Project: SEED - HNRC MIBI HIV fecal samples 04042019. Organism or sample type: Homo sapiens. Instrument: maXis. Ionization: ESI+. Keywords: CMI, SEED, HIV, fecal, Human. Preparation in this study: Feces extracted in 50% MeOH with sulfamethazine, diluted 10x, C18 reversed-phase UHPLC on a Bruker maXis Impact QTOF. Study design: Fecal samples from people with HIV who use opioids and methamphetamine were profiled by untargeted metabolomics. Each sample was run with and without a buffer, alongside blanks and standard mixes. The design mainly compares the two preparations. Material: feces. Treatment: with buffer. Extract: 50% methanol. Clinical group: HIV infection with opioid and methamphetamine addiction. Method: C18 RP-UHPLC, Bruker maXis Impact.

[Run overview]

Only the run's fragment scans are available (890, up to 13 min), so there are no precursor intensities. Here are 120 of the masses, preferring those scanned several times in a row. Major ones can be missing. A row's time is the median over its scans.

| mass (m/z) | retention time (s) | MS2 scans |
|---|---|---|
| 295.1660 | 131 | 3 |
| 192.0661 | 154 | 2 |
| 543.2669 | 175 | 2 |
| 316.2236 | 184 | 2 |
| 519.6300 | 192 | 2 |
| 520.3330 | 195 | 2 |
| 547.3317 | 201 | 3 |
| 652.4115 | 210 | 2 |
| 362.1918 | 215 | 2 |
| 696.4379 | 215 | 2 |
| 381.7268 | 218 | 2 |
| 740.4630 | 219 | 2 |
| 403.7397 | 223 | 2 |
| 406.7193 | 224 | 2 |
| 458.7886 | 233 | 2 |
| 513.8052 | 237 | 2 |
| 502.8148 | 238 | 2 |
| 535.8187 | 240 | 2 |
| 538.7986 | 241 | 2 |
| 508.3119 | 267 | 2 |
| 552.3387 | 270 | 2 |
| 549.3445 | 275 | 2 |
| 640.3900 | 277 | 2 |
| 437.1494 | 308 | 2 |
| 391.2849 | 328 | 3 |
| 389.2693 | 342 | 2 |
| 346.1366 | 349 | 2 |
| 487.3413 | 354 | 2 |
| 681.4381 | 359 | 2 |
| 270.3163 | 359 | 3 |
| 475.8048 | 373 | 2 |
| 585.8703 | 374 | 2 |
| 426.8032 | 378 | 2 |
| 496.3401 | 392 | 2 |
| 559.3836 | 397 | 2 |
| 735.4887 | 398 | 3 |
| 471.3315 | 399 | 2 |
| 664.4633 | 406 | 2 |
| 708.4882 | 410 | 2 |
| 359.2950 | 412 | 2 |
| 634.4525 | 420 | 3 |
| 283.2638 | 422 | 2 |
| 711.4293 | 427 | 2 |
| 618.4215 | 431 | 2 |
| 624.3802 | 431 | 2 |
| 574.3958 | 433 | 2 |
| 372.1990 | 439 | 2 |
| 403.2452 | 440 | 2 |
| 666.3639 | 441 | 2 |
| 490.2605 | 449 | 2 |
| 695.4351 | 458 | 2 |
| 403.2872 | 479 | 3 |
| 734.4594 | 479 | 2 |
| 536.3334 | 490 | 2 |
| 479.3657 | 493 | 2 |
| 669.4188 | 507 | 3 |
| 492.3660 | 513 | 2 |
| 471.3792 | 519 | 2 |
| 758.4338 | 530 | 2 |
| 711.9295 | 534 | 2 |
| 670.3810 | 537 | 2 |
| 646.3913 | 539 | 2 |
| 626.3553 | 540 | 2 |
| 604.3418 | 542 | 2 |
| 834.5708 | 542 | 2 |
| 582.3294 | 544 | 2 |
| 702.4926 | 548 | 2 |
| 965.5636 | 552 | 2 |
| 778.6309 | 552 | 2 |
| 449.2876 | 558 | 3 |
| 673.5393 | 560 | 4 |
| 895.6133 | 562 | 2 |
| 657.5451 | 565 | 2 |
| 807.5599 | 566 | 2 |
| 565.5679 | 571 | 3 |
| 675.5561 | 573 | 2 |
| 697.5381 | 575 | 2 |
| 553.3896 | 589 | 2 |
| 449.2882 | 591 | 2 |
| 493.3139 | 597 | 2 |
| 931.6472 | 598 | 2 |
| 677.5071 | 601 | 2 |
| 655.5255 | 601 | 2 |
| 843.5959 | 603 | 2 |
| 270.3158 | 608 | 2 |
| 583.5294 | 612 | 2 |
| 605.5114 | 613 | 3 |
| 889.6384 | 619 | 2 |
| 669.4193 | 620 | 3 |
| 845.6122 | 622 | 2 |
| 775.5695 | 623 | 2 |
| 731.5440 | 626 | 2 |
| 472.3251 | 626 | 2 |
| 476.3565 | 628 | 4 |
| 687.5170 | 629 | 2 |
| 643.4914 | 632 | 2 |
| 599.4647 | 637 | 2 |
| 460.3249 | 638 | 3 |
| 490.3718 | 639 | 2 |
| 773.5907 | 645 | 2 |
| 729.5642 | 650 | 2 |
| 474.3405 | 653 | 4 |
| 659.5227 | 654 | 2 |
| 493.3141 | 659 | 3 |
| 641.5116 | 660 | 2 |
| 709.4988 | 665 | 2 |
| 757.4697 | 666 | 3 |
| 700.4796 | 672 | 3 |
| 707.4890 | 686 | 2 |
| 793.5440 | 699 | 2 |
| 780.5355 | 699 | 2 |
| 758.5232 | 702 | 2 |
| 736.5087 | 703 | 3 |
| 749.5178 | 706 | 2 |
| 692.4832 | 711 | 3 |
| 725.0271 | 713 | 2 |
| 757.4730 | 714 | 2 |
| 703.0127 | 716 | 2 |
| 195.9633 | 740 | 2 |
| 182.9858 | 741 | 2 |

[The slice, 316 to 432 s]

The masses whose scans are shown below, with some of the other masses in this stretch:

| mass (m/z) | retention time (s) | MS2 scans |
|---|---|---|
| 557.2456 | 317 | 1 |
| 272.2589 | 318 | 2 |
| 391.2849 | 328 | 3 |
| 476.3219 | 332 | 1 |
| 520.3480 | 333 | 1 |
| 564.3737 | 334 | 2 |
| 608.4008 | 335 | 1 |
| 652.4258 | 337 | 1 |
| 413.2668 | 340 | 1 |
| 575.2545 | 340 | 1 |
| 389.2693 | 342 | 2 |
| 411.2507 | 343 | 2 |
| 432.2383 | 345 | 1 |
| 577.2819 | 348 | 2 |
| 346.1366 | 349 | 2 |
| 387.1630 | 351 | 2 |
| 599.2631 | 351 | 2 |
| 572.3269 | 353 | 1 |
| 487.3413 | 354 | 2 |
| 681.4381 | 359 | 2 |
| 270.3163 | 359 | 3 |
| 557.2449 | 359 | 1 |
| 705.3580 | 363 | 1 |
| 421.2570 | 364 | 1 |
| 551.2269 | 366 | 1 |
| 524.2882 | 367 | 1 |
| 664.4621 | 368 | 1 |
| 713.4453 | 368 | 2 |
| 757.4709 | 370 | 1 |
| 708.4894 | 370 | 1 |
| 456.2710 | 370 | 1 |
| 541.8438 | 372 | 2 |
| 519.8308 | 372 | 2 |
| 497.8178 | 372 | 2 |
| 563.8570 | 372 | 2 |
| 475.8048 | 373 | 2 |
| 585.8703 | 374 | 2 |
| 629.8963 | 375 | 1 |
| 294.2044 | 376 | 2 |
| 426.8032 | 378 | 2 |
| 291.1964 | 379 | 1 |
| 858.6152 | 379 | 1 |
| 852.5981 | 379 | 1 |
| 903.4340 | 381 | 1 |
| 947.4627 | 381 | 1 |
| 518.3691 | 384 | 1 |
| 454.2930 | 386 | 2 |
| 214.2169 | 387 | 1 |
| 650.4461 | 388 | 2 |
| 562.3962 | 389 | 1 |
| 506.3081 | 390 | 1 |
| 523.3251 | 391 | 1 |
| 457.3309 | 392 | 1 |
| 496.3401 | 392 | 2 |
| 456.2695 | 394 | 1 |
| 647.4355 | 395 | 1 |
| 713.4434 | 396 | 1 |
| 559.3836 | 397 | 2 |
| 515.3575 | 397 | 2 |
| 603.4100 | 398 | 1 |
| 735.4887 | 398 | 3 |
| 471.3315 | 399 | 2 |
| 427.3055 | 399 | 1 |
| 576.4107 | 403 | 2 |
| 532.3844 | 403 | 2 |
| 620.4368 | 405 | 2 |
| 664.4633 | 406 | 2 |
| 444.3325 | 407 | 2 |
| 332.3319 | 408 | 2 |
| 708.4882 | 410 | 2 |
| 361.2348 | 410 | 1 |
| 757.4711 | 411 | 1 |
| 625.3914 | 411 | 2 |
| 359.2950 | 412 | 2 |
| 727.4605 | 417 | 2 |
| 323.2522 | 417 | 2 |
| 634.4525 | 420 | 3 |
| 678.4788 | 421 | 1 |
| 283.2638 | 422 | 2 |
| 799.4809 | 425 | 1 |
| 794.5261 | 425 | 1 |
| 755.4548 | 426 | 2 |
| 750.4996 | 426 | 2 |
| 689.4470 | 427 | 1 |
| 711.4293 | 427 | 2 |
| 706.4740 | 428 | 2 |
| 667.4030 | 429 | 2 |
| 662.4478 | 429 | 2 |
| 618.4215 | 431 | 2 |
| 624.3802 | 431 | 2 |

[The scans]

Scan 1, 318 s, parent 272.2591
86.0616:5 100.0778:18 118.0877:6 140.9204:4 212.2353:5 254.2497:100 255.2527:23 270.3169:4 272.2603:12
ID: Best ion formula, uncertain: C16H34NO2+. This scan alone may not settle the call.
Peaks: 254.2497 = C16H32NO+; 272.2603 = precursor

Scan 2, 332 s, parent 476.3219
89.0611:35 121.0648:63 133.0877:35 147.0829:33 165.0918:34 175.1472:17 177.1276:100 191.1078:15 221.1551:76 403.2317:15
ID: Ion C24H46NO8+, likely [M+NH4]+ of C24H42O8; structure open. This scan alone may not settle the call.
Candidates for C24H42O8 [M+NH4]+, with the chance of each: CC(C)(C)c1ccc(OCCOCCOCCOCCOCCOCCOCCO)cc1 (in silico): 0.15; none of these: 0.85
Peaks: 121.0648 = C8H9O+; 165.0918 = C10H13O2+; 177.1276 = C12H17O+; 191.1078 = C12H15O2+; 221.1551 = C14H21O2+

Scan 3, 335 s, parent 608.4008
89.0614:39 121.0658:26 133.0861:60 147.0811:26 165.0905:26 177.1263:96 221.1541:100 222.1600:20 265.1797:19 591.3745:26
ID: Mass differences fit NH3 to 591.3745. By mass alone: 121.0658 C8H9O+. No confident formula. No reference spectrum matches.

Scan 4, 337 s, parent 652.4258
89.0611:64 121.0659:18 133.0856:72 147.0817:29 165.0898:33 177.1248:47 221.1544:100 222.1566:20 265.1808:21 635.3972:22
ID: Ion C32H62NO12+, likely [M+NH4]+ of C32H58O12; structure open. This scan alone may not settle the call.
Candidates for C32H58O12 [M+NH4]+, with the chance of each: CC(C)(C)c1ccc(OCCOCCOCCOCCOCCOCCOCCOCCOCCOCCOCCO)cc1 (in silico): 0.14; none of these: 0.86
Peaks: 121.0659 = C8H9O+; 133.0856 = C6H13O3+; 147.0817 = C10H11O+; 221.1544 = C14H21O2+; 265.1808 = C16H25O3+

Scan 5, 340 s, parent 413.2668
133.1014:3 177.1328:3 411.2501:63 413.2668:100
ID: Best ion formula, uncertain: C24H38NaO4+.

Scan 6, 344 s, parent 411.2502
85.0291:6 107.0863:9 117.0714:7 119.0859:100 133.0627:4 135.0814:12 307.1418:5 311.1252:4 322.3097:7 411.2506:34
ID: Tentatively 3,12-Diketocholanic acid, CC(CCC(=O)O)C1CCC2C3CCC4CC(=O)CCC4(C)C3CC(=O)C12C (C24H36O4, [M+Na]+). This scan alone may not settle the call.
Candidates for C24H36O4 [M+Na]+, with the chance of each: 3,12-Diketocholanic acid, CC(CCC(=O)O)C1CCC2C3CCC4CC(=O)CCC4(C)C3CC(=O)C12C: 0.50; 3,7-Diketocholanic acid, CC(CCC(=O)O)C1CCC2C3C(=O)CC4CC(=O)CCC4(C)C3CCC12C: 0.09; 3,6-Diketocholanic acid, CC(CCC(=O)O)C1CCC2C3CC(=O)C4CC(=O)CCC4(C)C3CCC12C: 0.07; none of these: 0.34
Peaks: 85.0291 = C4H5O2+; 107.0863 = C8H11+; 119.0859 = C9H11+; 135.0814 = C9H11O+; 311.1252 = C17H20NaO4+; 411.2506 = precursor

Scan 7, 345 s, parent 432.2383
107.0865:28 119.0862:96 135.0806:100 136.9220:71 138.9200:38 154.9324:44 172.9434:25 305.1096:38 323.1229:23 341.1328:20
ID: Tentatively Dimethyldibenzylidene sorbitol, Cc1ccc(C2OC3COC(c4ccc(C)c(C)c4)OC3C(C(O)CO)O2)cc1C or a related isomer (C24H30O6, [M+NH4]+). Much of the strong signal is not assigned to this ion.

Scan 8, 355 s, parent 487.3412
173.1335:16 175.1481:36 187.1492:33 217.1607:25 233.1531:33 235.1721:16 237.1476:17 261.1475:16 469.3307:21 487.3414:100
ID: Best ion formula, uncertain: C30H47O5+. This scan alone may not settle the call.

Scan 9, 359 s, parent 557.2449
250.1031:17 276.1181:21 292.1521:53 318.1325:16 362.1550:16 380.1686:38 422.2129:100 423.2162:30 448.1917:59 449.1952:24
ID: Tentatively O-Hydroxyatorvastatin lactone, CC(C)c1c(C(=O)Nc2ccccc2O)c(-c2ccccc2)c(-c2ccc(F)cc2)n1CCC1CC(O)CC(=O)O1 or a related isomer (C33H33FN2O5, [M+H]+).
Candidates for C33H33FN2O5 [M+H]+, with the chance of each: O-Hydroxyatorvastatin lactone, CC(C)c1c(C(=O)Nc2ccccc2O)c(-c2ccccc2)c(-c2ccc(F)cc2)n1CCC1CC(O)CC(=O)O1: 0.14; P-Hydroxyatorvastatin lactone, CC(C)c1c(C(=O)Nc2ccc(O)cc2)c(-c2ccccc2)c(-c2ccc(F)cc2)n1CCC1CC(O)CC(=O)O1: 0.09; none of these: 0.77
Peaks: 250.1031 = C17H13FN+; 276.1181 = C19H15FN+; 292.1521 = C20H19FN+; 380.1686 = C23H23FNO3+

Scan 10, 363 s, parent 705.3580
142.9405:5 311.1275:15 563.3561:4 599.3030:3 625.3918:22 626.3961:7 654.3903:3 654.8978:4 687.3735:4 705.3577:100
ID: Mass differences fit HPO3 to 625.3918. No confident formula. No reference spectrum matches.

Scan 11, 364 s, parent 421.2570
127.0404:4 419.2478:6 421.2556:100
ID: Best ion formula, uncertain: C22H38NaO6+. This ion alone may not settle the call.

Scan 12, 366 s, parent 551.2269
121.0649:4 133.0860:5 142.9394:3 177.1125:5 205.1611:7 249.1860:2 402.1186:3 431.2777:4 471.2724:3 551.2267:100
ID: Mass differences fit SO3 to 471.2724. No confident formula. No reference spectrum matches.

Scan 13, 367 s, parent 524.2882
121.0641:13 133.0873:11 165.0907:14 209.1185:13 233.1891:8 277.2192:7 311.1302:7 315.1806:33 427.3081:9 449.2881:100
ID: Ion C24H46NO9S+, likely [M+NH4]+ of C24H42O9S; structure open. Much of the strong signal is not assigned to this ion.

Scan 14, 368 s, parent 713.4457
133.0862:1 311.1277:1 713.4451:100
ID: Ion C36H66NaO12+, likely [M+Na]+ of C36H66O12; structure open. This ion alone may not settle the call.
Peaks: 133.0862 = C6H13O3+; 713.4451 = precursor

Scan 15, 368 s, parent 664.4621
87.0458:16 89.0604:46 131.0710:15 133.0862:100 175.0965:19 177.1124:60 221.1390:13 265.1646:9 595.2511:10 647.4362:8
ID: Best ion formula, uncertain: C34H66NO11+.
Candidates for C34H62O11 [M+NH4]+, with the chance of each: Oxtoxynol-10, CC(C)(C)CC(C)(C)c1ccc(OCCOCCOCCOCCOCCOCCOCCOCCOCCOCCO)cc1: 0.35; CCCCCCCCc1ccc(OCCOCCOCCOCCOCCOCCOCCOCCOCCOCCO)cc1: 0.08; CCCCCCCCc1ccccc1OCCOCCOCCOCCOCCOCCOCCOCCOCCOCCO: 0.06; CC(C)(C)c1ccc(OCCOCCOCCOCCOCCOCCOCCOCCOCCOCCO)c(C(C)(C)C)c1: 0.06; CCCCCC(C)(C)c1ccc(OCCOCCOCCOCCOCCOCCOCCOCCOCCOCCO)cc1: 0.05; none of these: 0.40
Peaks: 89.0604 = C4H9O2+; 131.0710 = C6H11O3+; 133.0862 = C6H13O3+; 175.0965 = C8H15O4+; 177.1124 = C8H17O4+; 221.1390 = C10H21O5+; 265.1646 = C12H25O6+; 647.4362 = C34H63O11+

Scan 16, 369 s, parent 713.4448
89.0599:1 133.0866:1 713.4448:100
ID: Ion C36H66NaO12+, likely [M+Na]+ of C36H66O12; structure open. This ion alone may not settle the call.
Peaks: 89.0599 = C4H9O2+; 133.0866 = C6H13O3+; 713.4448 = precursor

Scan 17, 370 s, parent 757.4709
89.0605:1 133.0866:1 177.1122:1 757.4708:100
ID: Ion C38H70NaO13+, likely [M+Na]+ of C38H70O13; structure open. This ion alone may not settle the call.
Peaks: 89.0605 = C4H9O2+; 133.0866 = C6H13O3+; 177.1122 = C8H17O4+; 757.4708 = precursor

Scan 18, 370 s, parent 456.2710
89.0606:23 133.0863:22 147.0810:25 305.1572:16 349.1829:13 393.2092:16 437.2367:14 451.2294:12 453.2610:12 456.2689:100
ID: By mass alone: 89.0606 C4H9O2+. No confident formula. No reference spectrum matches.

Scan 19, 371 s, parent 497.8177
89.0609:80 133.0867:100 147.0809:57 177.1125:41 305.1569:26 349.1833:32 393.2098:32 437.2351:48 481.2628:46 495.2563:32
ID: By mass alone: 133.0867 C6H13O3+. No confident formula. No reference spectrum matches.

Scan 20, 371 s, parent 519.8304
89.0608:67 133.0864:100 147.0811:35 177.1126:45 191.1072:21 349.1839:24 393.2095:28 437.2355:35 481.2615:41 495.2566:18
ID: By mass alone: 133.0864 C6H13O3+, 89.0608 C4H9O2+. No confident formula. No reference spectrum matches.

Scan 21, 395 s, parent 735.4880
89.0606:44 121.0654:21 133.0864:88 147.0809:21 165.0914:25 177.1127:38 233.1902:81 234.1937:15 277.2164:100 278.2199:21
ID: Tentatively CCCCCCCCc1ccc(OCCOCCOCCOCCOCCOCCOCCOCCOCCOCCOCCOCCO)cc1 or a related isomer (C38H70O13, [M+H]+).
Peaks: 89.0606 = C4H9O2+; 121.0654 = C8H9O+; 133.0864 = C6H13O3+; 147.0809 = C10H11O+; 165.0914 = C10H13O2+; 177.1127 = C8H17O4+; 233.1902 = C16H25O+; 277.2164 = C18H29O2+

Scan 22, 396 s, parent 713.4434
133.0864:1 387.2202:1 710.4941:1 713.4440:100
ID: Best ion formula, uncertain: C36H66NaO12+. This scan alone may not settle the call.

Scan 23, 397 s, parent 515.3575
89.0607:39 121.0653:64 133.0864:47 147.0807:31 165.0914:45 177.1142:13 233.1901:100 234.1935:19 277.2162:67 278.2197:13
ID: Tentatively CC(C)(C)CC(C)(C)c1ccc(OCCOCCOCCOCCOCCOCCOCCO)cc1 (C28H50O8, [M+H]+). Class: Benzene and substituted derivatives.
Candidates for C28H50O8 [M+H]+, with the chance of each: CC(C)(C)CC(C)(C)c1ccc(OCCOCCOCCOCCOCCOCCOCCO)cc1: 0.65; CCCCCCCCc1ccc(OCCOCCOCCOCCOCCOCCOCCO)cc1: 0.03; none of these: 0.32
Peaks: 121.0653 = C8H9O+; 147.0807 = C10H11O+; 165.0914 = C10H13O2+; 233.1901 = C16H25O+; 277.2162 = C18H29O2+

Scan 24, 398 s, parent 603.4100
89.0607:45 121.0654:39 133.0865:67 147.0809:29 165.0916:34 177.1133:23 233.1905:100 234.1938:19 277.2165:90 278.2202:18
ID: Tentatively Igepal CA, CC(C)(C)CC(C)(C)c1ccc(OCCOCCOCCOCCOCCOCCOCCOCCOCCO)cc1 (C32H58O10, [M+H]+). Class: Benzene and substituted derivatives.
Candidates for C32H58O10 [M+H]+, with the chance of each: Igepal CA, CC(C)(C)CC(C)(C)c1ccc(OCCOCCOCCOCCOCCOCCOCCOCCOCCO)cc1: 0.55; none of these: 0.45
Peaks: 89.0607 = C4H9O2+; 121.0654 = C8H9O+; 133.0865 = C6H13O3+; 147.0809 = C10H11O+; 165.0916 = C10H13O2+; 177.1133 = C8H17O4+; 233.1905 = C16H25O+; 277.2165 = C18H29O2+

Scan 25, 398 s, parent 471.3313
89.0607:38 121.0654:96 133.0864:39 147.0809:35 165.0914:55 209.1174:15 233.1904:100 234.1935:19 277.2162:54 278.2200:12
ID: Tentatively CC(C)(C)CC(C)(C)c1ccc(OCCOCCOCCOCCOCCOCCO)cc1 (C26H46O7, [M+H]+). Class: Benzene and substituted derivatives.
Candidates for C26H46O7 [M+H]+, with the chance of each: CC(C)(C)CC(C)(C)c1ccc(OCCOCCOCCOCCOCCOCCO)cc1: 0.64; none of these: 0.36
Peaks: 121.0654 = C8H9O+; 147.0809 = C10H11O+; 165.0914 = C10H13O2+; 209.1174 = C12H17O3+; 233.1904 = C16H25O+; 277.2162 = C18H29O2+

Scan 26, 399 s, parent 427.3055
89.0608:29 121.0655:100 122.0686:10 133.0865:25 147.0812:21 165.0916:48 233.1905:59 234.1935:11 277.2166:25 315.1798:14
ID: Likely CC(C)(C)CC(C)(C)c1ccc(OCCOCCOCCOCCOCCO)cc1 (C24H42O6, [M+H]+).
Candidates for C24H42O6 [M+H]+, with the chance of each: CC(C)(C)CC(C)(C)c1ccc(OCCOCCOCCOCCOCCO)cc1: 0.72; CCCCCC(C)(C)c1ccc(OCCOCCOCCOCCOCCO)cc1: 0.03; none of these: 0.25
Peaks: 121.0655 = C8H9O+; 147.0812 = C10H11O+; 165.0916 = C10H13O2+; 233.1905 = C16H25O+ (*CCOc1ccc(C(C)(C)CC(C)(C)C)cc1); 277.2166 = C18H29O2+ (*CCOCCOc1ccc(C(C)(C)CC(C)(C)C)cc1); 315.1798 = C16H27O6+ (*c1ccc(OCCOCCOCCOCCOCCO)cc1)

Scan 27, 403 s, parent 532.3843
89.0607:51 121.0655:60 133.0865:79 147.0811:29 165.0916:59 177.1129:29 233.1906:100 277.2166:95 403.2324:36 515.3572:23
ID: Likely CC(C)(C)CC(C)(C)c1ccc(OCCOCCOCCOCCOCCOCCOCCO)cc1 (C28H50O8, [M+NH4]+). Class: Benzene and substituted derivatives.
Candidates for C28H50O8 [M+NH4]+, with the chance of each: CC(C)(C)CC(C)(C)c1ccc(OCCOCCOCCOCCOCCOCCOCCO)cc1: 0.76; none of these: 0.24
Peaks: 121.0655 = C8H9O+; 147.0811 = C10H11O+; 165.0916 = C10H13O2+; 233.1906 = C16H25O+ (*CCOc1ccc(C(C)(C)CC(C)(C)C)cc1); 277.2166 = C18H29O2+ (*CCOCCOc1ccc(C(C)(C)CC(C)(C)C)cc1); 403.2324 = C20H35O8+ (*c1ccc(OCCOCCOCCOCCOCCOCCOCCO)cc1); 515.3572 = C28H51O8+

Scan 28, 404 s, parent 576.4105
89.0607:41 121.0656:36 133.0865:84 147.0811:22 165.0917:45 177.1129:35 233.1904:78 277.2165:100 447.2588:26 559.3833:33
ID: Tentatively Anapoe-X-114, CC(C)(C)CC(C)(C)c1ccc(OCCOCCOCCOCCOCCOCCOCCOCCO)cc1 (C30H54O9, [M+NH4]+).
Candidates for C30H54O9 [M+NH4]+, with the chance of each: Anapoe-X-114, CC(C)(C)CC(C)(C)c1ccc(OCCOCCOCCOCCOCCOCCOCCOCCO)cc1: 0.59; none of these: 0.41
Peaks: 89.0607 = C4H9O2+; 121.0656 = C8H9O+; 133.0865 = C6H13O3+; 147.0811 = C10H11O+; 165.0917 = C10H13O2+; 177.1129 = C8H17O4+; 233.1904 = C16H25O+; 277.2165 = C18H29O2+; 447.2588 = C22H39O9+; 559.3833 = C30H55O9+

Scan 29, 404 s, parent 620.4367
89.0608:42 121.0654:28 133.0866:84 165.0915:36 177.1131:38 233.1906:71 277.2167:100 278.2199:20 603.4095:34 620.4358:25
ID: Tentatively Igepal CA, CC(C)(C)CC(C)(C)c1ccc(OCCOCCOCCOCCOCCOCCOCCOCCOCCO)cc1 (C32H58O10, [M+NH4]+). Class: Benzene and substituted derivatives.
Candidates for C32H58O10 [M+NH4]+, with the chance of each: Igepal CA, CC(C)(C)CC(C)(C)c1ccc(OCCOCCOCCOCCOCCOCCOCCOCCOCCO)cc1: 0.57; CCCCCCCCc1ccc(OCCOCCOCCOCCOCCOCCOCCOCCOCCO)cc1: 0.13; none of these: 0.30
Peaks: 89.0608 = C4H9O2+; 121.0654 = C8H9O+; 133.0866 = C6H13O3+; 165.0915 = C10H13O2+; 177.1131 = C8H17O4+; 233.1906 = C16H25O+; 277.2167 = C18H29O2+; 603.4095 = C32H59O10+; 620.4358 = precursor

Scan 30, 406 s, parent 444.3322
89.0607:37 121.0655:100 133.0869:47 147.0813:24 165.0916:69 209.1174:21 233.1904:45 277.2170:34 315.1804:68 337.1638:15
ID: Tentatively CC(C)(C)CC(C)(C)c1ccc(OCCOCCOCCOCCOCCO)cc1 (C24H42O6, [M+NH4]+).
Candidates for C24H42O6 [M+NH4]+, with the chance of each: CC(C)(C)CC(C)(C)c1ccc(OCCOCCOCCOCCOCCO)cc1: 0.68; CCCCCC(C)(C)c1ccc(OCCOCCOCCOCCOCCO)cc1: 0.04; none of these: 0.28
Peaks: 121.0655 = C8H9O+; 147.0813 = C10H11O+; 165.0916 = C10H13O2+; 209.1174 = C12H17O3+; 233.1904 = C16H25O+; 315.1804 = C16H27O6+

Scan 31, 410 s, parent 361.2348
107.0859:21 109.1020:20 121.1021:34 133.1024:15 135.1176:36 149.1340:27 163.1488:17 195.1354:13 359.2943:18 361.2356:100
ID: Ion C20H34NaO4+, likely [M+Na]+ of C20H34O4; structure open.
Candidates for C20H34O4 [M+Na]+, with the chance of each: aphidicolin, CC1(CO)C(O)CCC2(C)C1CCC1CC3CC12CCC3(O)CO: 0.13; Kirenol, CC1(C(O)CO)C=C2CCC3C(C)(CO)CC(O)CC3(C)C2CC1: 0.06; none of these: 0.81
Peaks: 107.0859 = C8H11+; 109.1020 = C8H13+; 121.1021 = C9H13+; 133.1024 = C10H13+; 135.1176 = C10H15+; 163.1488 = C12H19+; 195.1354 = C10H20NaO2+; 361.2356 = precursor

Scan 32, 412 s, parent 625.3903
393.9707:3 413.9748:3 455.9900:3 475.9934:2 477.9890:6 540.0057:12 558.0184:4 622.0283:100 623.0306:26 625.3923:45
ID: Best ion formula, uncertain: C32H58NaO10+. This ion alone may not settle the call. Much of the strong signal is not assigned to this ion.

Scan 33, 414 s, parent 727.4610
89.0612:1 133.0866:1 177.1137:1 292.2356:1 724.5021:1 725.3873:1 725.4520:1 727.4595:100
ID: Best ion formula, uncertain: C37H68NaO12+. This ion alone may not settle the call.

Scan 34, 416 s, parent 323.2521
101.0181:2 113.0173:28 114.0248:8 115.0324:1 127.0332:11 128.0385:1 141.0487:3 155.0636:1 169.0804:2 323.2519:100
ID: Candidate ion formulas, none certain: C19H35N2S+ 0.84. Under C19H35N2S+: assigned ions: 169.0804 C8H13N2S+, 155.0636 C7H11N2S+, 141.0487 C6H9N2S+, 127.0332 C5H7N2S+, 115.0324 C4H7N2S+, 113.0173 C4H5N2S+, 101.0181 C3H5N2S+. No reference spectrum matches.

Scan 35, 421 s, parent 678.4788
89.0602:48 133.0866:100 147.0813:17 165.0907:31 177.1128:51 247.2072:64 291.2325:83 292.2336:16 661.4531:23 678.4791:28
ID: Tentatively CCCCCCCCCc1ccc(OCCOCCOCCOCCOCCOCCOCCOCCOCCOCCO)cc1 or a related isomer (C35H64O11, [M+NH4]+).
Candidates for C35H64O11 [M+NH4]+, with the chance of each: CCCCCCCCCc1ccc(OCCOCCOCCOCCOCCOCCOCCOCCOCCOCCO)cc1: 0.27; CCCCCCC(C)(C)c1ccc(OCCOCCOCCOCCOCCOCCOCCOCCOCCOCCO)cc1: 0.16; CC(C)CC(C)CC(C)c1ccc(OCCOCCOCCOCCOCCOCCOCCOCCOCCOCCO)cc1: 0.04; none of these: 0.53
Peaks: 89.0602 = C4H9O2+; 133.0866 = C6H13O3+; 147.0813 = C10H11O+; 165.0907 = C10H13O2+; 177.1128 = C8H17O4+; 247.2072 = C17H27O+; 291.2325 = C19H31O2+; 661.4531 = C35H65O11+; 678.4791 = precursor

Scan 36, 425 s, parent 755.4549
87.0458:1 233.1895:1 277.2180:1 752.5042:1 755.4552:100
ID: Composition C38H68NaO13+; not identified further. This ion alone may not settle the call.

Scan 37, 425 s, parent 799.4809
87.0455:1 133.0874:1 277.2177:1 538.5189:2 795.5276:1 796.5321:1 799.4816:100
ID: Composition C40H72NaO14+; not identified further. This ion alone may not settle the call.

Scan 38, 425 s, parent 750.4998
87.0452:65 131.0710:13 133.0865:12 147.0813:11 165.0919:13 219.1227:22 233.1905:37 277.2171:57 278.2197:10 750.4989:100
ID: Tentatively CCCCCCCCc1ccc(OCCOCCOCCOCCOCCOCCOCCOCCOCCOCCOCCOC(C)=O)cc1 or a related isomer (C38H68O13, [M+NH4]+).
Peaks: 87.0452 = C4H7O2+; 131.0710 = C6H11O3+; 133.0865 = C6H13O3+; 147.0813 = C10H11O+; 165.0919 = C10H13O2+; 219.1227 = C10H19O5+; 233.1905 = C16H25O+; 277.2171 = C18H29O2+; 750.4989 = precursor

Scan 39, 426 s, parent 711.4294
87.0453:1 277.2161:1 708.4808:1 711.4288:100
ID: Best ion formula, uncertain: C36H64NaO12+. This ion alone may not settle the call.
Peaks: 87.0453 = C4H7O2+; 711.4288 = precursor

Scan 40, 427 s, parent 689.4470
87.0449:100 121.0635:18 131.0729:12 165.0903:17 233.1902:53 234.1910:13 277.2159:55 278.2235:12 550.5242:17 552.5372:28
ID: Best ion formula, uncertain: C36H65O12+. This ion alone may not settle the call.
Peaks: 87.0449 = C4H7O2+; 233.1902 = C16H25O+; 277.2159 = C18H29O2+; 278.2235 = C18H30O2+•

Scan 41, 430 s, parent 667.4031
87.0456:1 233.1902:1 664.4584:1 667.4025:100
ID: Composition C34H60NaO11+; not identified further. This ion alone may not settle the call.

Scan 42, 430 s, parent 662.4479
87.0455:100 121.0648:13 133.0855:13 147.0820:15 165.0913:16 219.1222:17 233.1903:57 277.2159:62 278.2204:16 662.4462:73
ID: Composition C34H64NO11+; not identified further.
Peaks: 121.0648 = C8H9O+; 133.0855 = C6H13O3+; 165.0913 = C10H13O2+; 233.1903 = C16H25O+; 277.2159 = C18H29O2+; 662.4462 = precursor

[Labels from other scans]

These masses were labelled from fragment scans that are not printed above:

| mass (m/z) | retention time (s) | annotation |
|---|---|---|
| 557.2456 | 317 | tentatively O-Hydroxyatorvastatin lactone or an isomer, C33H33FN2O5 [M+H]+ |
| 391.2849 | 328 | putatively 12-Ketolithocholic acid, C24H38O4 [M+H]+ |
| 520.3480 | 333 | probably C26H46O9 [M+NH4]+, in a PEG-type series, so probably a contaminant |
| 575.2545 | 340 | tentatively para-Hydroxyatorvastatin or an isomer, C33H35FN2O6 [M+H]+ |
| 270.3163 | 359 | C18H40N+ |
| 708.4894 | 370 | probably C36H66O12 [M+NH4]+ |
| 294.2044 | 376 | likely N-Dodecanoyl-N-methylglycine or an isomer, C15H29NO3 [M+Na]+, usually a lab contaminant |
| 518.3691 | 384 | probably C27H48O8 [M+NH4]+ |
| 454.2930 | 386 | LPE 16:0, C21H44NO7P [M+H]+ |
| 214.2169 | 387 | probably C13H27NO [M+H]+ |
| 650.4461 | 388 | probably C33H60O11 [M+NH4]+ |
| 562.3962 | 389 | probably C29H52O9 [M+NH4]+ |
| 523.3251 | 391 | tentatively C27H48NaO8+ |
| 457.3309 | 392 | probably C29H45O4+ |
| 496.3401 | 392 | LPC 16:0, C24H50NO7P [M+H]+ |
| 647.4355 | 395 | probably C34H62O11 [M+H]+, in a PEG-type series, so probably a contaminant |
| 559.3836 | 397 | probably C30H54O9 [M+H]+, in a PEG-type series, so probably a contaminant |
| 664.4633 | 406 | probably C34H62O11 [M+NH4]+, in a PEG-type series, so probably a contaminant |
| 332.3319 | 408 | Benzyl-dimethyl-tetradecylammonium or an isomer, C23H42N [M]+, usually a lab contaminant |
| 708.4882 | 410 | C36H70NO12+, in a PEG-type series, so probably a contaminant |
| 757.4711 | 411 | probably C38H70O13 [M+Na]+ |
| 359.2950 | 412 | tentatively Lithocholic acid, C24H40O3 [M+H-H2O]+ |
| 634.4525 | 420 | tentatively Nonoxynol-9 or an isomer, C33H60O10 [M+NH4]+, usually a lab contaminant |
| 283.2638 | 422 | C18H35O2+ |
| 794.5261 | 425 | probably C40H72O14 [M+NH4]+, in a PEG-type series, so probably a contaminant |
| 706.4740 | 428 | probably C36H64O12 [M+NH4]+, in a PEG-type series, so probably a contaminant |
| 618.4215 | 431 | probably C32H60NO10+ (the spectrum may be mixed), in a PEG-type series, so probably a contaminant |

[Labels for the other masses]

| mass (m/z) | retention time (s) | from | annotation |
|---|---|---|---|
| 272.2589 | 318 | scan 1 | tentatively C16H34NO2+ |
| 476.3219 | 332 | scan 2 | probably C24H42O8 [M+NH4]+, in a PEG-type series, so probably a contaminant |
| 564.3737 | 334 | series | likely an ethoxylated polymer, one of a series with steps of C2H4O |
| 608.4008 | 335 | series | likely an ethoxylated polymer, one of a series with steps of C2H4O |
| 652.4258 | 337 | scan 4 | probably C32H58O12 [M+NH4]+, in a PEG-type series, so probably a contaminant |
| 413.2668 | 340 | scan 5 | tentatively C24H38NaO4+ |
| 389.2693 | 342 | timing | probably [M+H]+ of the molecule that gives 411.2507 (tentatively 3,12-Diketocholanic acid) |
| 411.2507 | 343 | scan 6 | tentatively 3,12-Diketocholanic acid, C24H36O4 [M+Na]+ |
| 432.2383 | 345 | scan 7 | tentatively Dimethyldibenzylidene sorbitol or an isomer, C24H30O6 [M+NH4]+ (the spectrum may be mixed) |
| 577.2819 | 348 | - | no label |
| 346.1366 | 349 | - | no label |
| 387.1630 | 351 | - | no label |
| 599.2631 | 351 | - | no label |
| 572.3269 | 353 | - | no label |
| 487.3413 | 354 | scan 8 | tentatively C30H47O5+ |
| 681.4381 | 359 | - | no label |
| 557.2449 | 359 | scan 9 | tentatively O-Hydroxyatorvastatin lactone or an isomer, C33H33FN2O5 [M+H]+ |
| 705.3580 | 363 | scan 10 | no label |
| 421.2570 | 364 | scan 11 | tentatively C22H38NaO6+ |
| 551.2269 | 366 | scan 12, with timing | probably [M+2Na-H]+ of the molecule that gives 524.2882 (C24H42O9S) |
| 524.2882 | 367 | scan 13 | probably C24H42O9S [M+NH4]+ (the spectrum may be mixed) |
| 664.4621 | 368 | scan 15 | tentatively C34H66NO11+ |
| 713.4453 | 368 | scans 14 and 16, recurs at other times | probably C36H66O12 [M+Na]+ (perhaps background, or a peak's tail) |
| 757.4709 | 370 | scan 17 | probably C38H70O13 [M+Na]+ |
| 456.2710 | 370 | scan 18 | no label |
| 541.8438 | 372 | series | likely an ethoxylated polymer, one of a series with steps of C2H4O |
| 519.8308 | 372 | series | likely an ethoxylated polymer, one of a series with steps of C2H4O |
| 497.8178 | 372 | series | likely an ethoxylated polymer, one of a series with steps of C2H4O |
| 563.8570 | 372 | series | likely an ethoxylated polymer, one of a series with steps of C2H4O |
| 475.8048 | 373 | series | likely an ethoxylated polymer, one of a series with steps of C2H4O |
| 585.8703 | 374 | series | likely an ethoxylated polymer, one of a series with steps of C2H4O |
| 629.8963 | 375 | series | likely an ethoxylated polymer, one of a series with steps of C2H4O |
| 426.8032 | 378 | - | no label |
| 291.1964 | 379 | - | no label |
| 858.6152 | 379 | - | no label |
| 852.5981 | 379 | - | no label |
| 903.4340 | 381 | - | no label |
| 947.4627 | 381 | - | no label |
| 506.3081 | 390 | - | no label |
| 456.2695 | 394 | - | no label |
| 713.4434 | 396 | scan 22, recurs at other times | tentatively C36H66NaO12+ (perhaps background, or a peak's tail) |
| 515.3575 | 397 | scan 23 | tentatively CC(C)(C)CC(C)(C)c1ccc(OCCOCCOCCOCCOCCOCCOCCO)cc1, C28H50O8 [M+H]+, usually a lab contaminant |
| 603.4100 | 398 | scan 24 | tentatively Igepal CA, C32H58O10 [M+H]+, usually a lab contaminant |
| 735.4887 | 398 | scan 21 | tentatively CCCCCCCCc1ccc(OCCOCCOCCOCCOCCOCCOCCOCCOCCOCCOCCOCCO)cc1 or an isomer, C38H70O13 [M+H]+, usually a lab contaminant |
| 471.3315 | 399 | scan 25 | tentatively CC(C)(C)CC(C)(C)c1ccc(OCCOCCOCCOCCOCCOCCO)cc1, C26H46O7 [M+H]+, usually a lab contaminant |
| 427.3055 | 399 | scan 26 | likely CC(C)(C)CC(C)(C)c1ccc(OCCOCCOCCOCCOCCO)cc1, C24H42O6 [M+H]+, usually a lab contaminant |
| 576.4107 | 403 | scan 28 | tentatively Anapoe-X-114, C30H54O9 [M+NH4]+, usually a lab contaminant |
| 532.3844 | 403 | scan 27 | likely CC(C)(C)CC(C)(C)c1ccc(OCCOCCOCCOCCOCCOCCOCCO)cc1, C28H50O8 [M+NH4]+, usually a lab contaminant |
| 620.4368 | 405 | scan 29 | tentatively Igepal CA, C32H58O10 [M+NH4]+, usually a lab contaminant |
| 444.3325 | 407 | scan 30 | tentatively CC(C)(C)CC(C)(C)c1ccc(OCCOCCOCCOCCOCCO)cc1, C24H42O6 [M+NH4]+, usually a lab contaminant |
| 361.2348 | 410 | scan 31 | probably C20H34O4 [M+Na]+ |
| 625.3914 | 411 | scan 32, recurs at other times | tentatively C32H58NaO10+ (the spectrum may be mixed) (perhaps background, or a peak's tail) |
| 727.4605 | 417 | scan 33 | tentatively C37H68NaO12+ |
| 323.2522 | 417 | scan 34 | no label |
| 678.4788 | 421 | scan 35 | tentatively CCCCCCCCCc1ccc(OCCOCCOCCOCCOCCOCCOCCOCCOCCOCCO)cc1 or an isomer, C35H64O11 [M+NH4]+, usually a lab contaminant |
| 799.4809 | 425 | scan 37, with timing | probably [M+Na]+ of the molecule that gives 794.5261 (C40H72O14), in a PEG-type series, so probably a contaminant |
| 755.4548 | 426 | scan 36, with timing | probably [M+Na]+ of the molecule that gives 750.4996 (C38H68O13), usually a lab contaminant |
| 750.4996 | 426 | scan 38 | tentatively CCCCCCCCc1ccc(OCCOCCOCCOCCOCCOCCOCCOCCOCCOCCOCCOC(C)=O)cc1 or an isomer, C38H68O13 [M+NH4]+, usually a lab contaminant |
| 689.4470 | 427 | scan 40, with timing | probably [M+H]+ of the molecule that gives 706.4740 (C36H64O12), in a PEG-type series, so probably a contaminant |
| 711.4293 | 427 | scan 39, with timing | probably [M+Na]+ of the molecule that gives 706.4740 (C36H64O12), in a PEG-type series, so probably a contaminant |
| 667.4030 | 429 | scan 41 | probably C34H60NaO11+ |
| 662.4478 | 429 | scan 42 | C34H64NO11+, in a PEG-type series, so probably a contaminant |
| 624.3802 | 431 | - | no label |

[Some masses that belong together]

- At 343 s, 2 masses probably come from one molecule, tentatively 3,12-Diketocholanic acid (C24H36O4): 411.2507 [M+Na]+ and 389.2693 [M+H]+.
- At 367 s, 2 masses probably come from one molecule, C24H42O9S: 524.2882 [M+NH4]+ and 551.2269 [M+2Na-H]+.
- At 425 s, 2 masses probably come from one molecule, C40H72O14, in a PEG-type series, so probably a contaminant: 794.5261 [M+NH4]+ and 799.4809 [M+Na]+.
- At 426 s, 2 masses probably come from one molecule, tentatively CCCCCCCCc1ccc(OCCOCCOCCOCCOCCOCCOCCOCCOCCOCCOCCOC(C)=O)cc1 or an isomer (C38H68O13), usually a lab contaminant: 750.4996 [M+NH4]+ and 755.4548 [M+Na]+.
- At 428 s, 3 masses probably come from one molecule, C36H64O12, in a PEG-type series, so probably a contaminant: 706.4740 [M+NH4]+, 689.4470 [M+H]+ and 711.4293 [M+Na]+.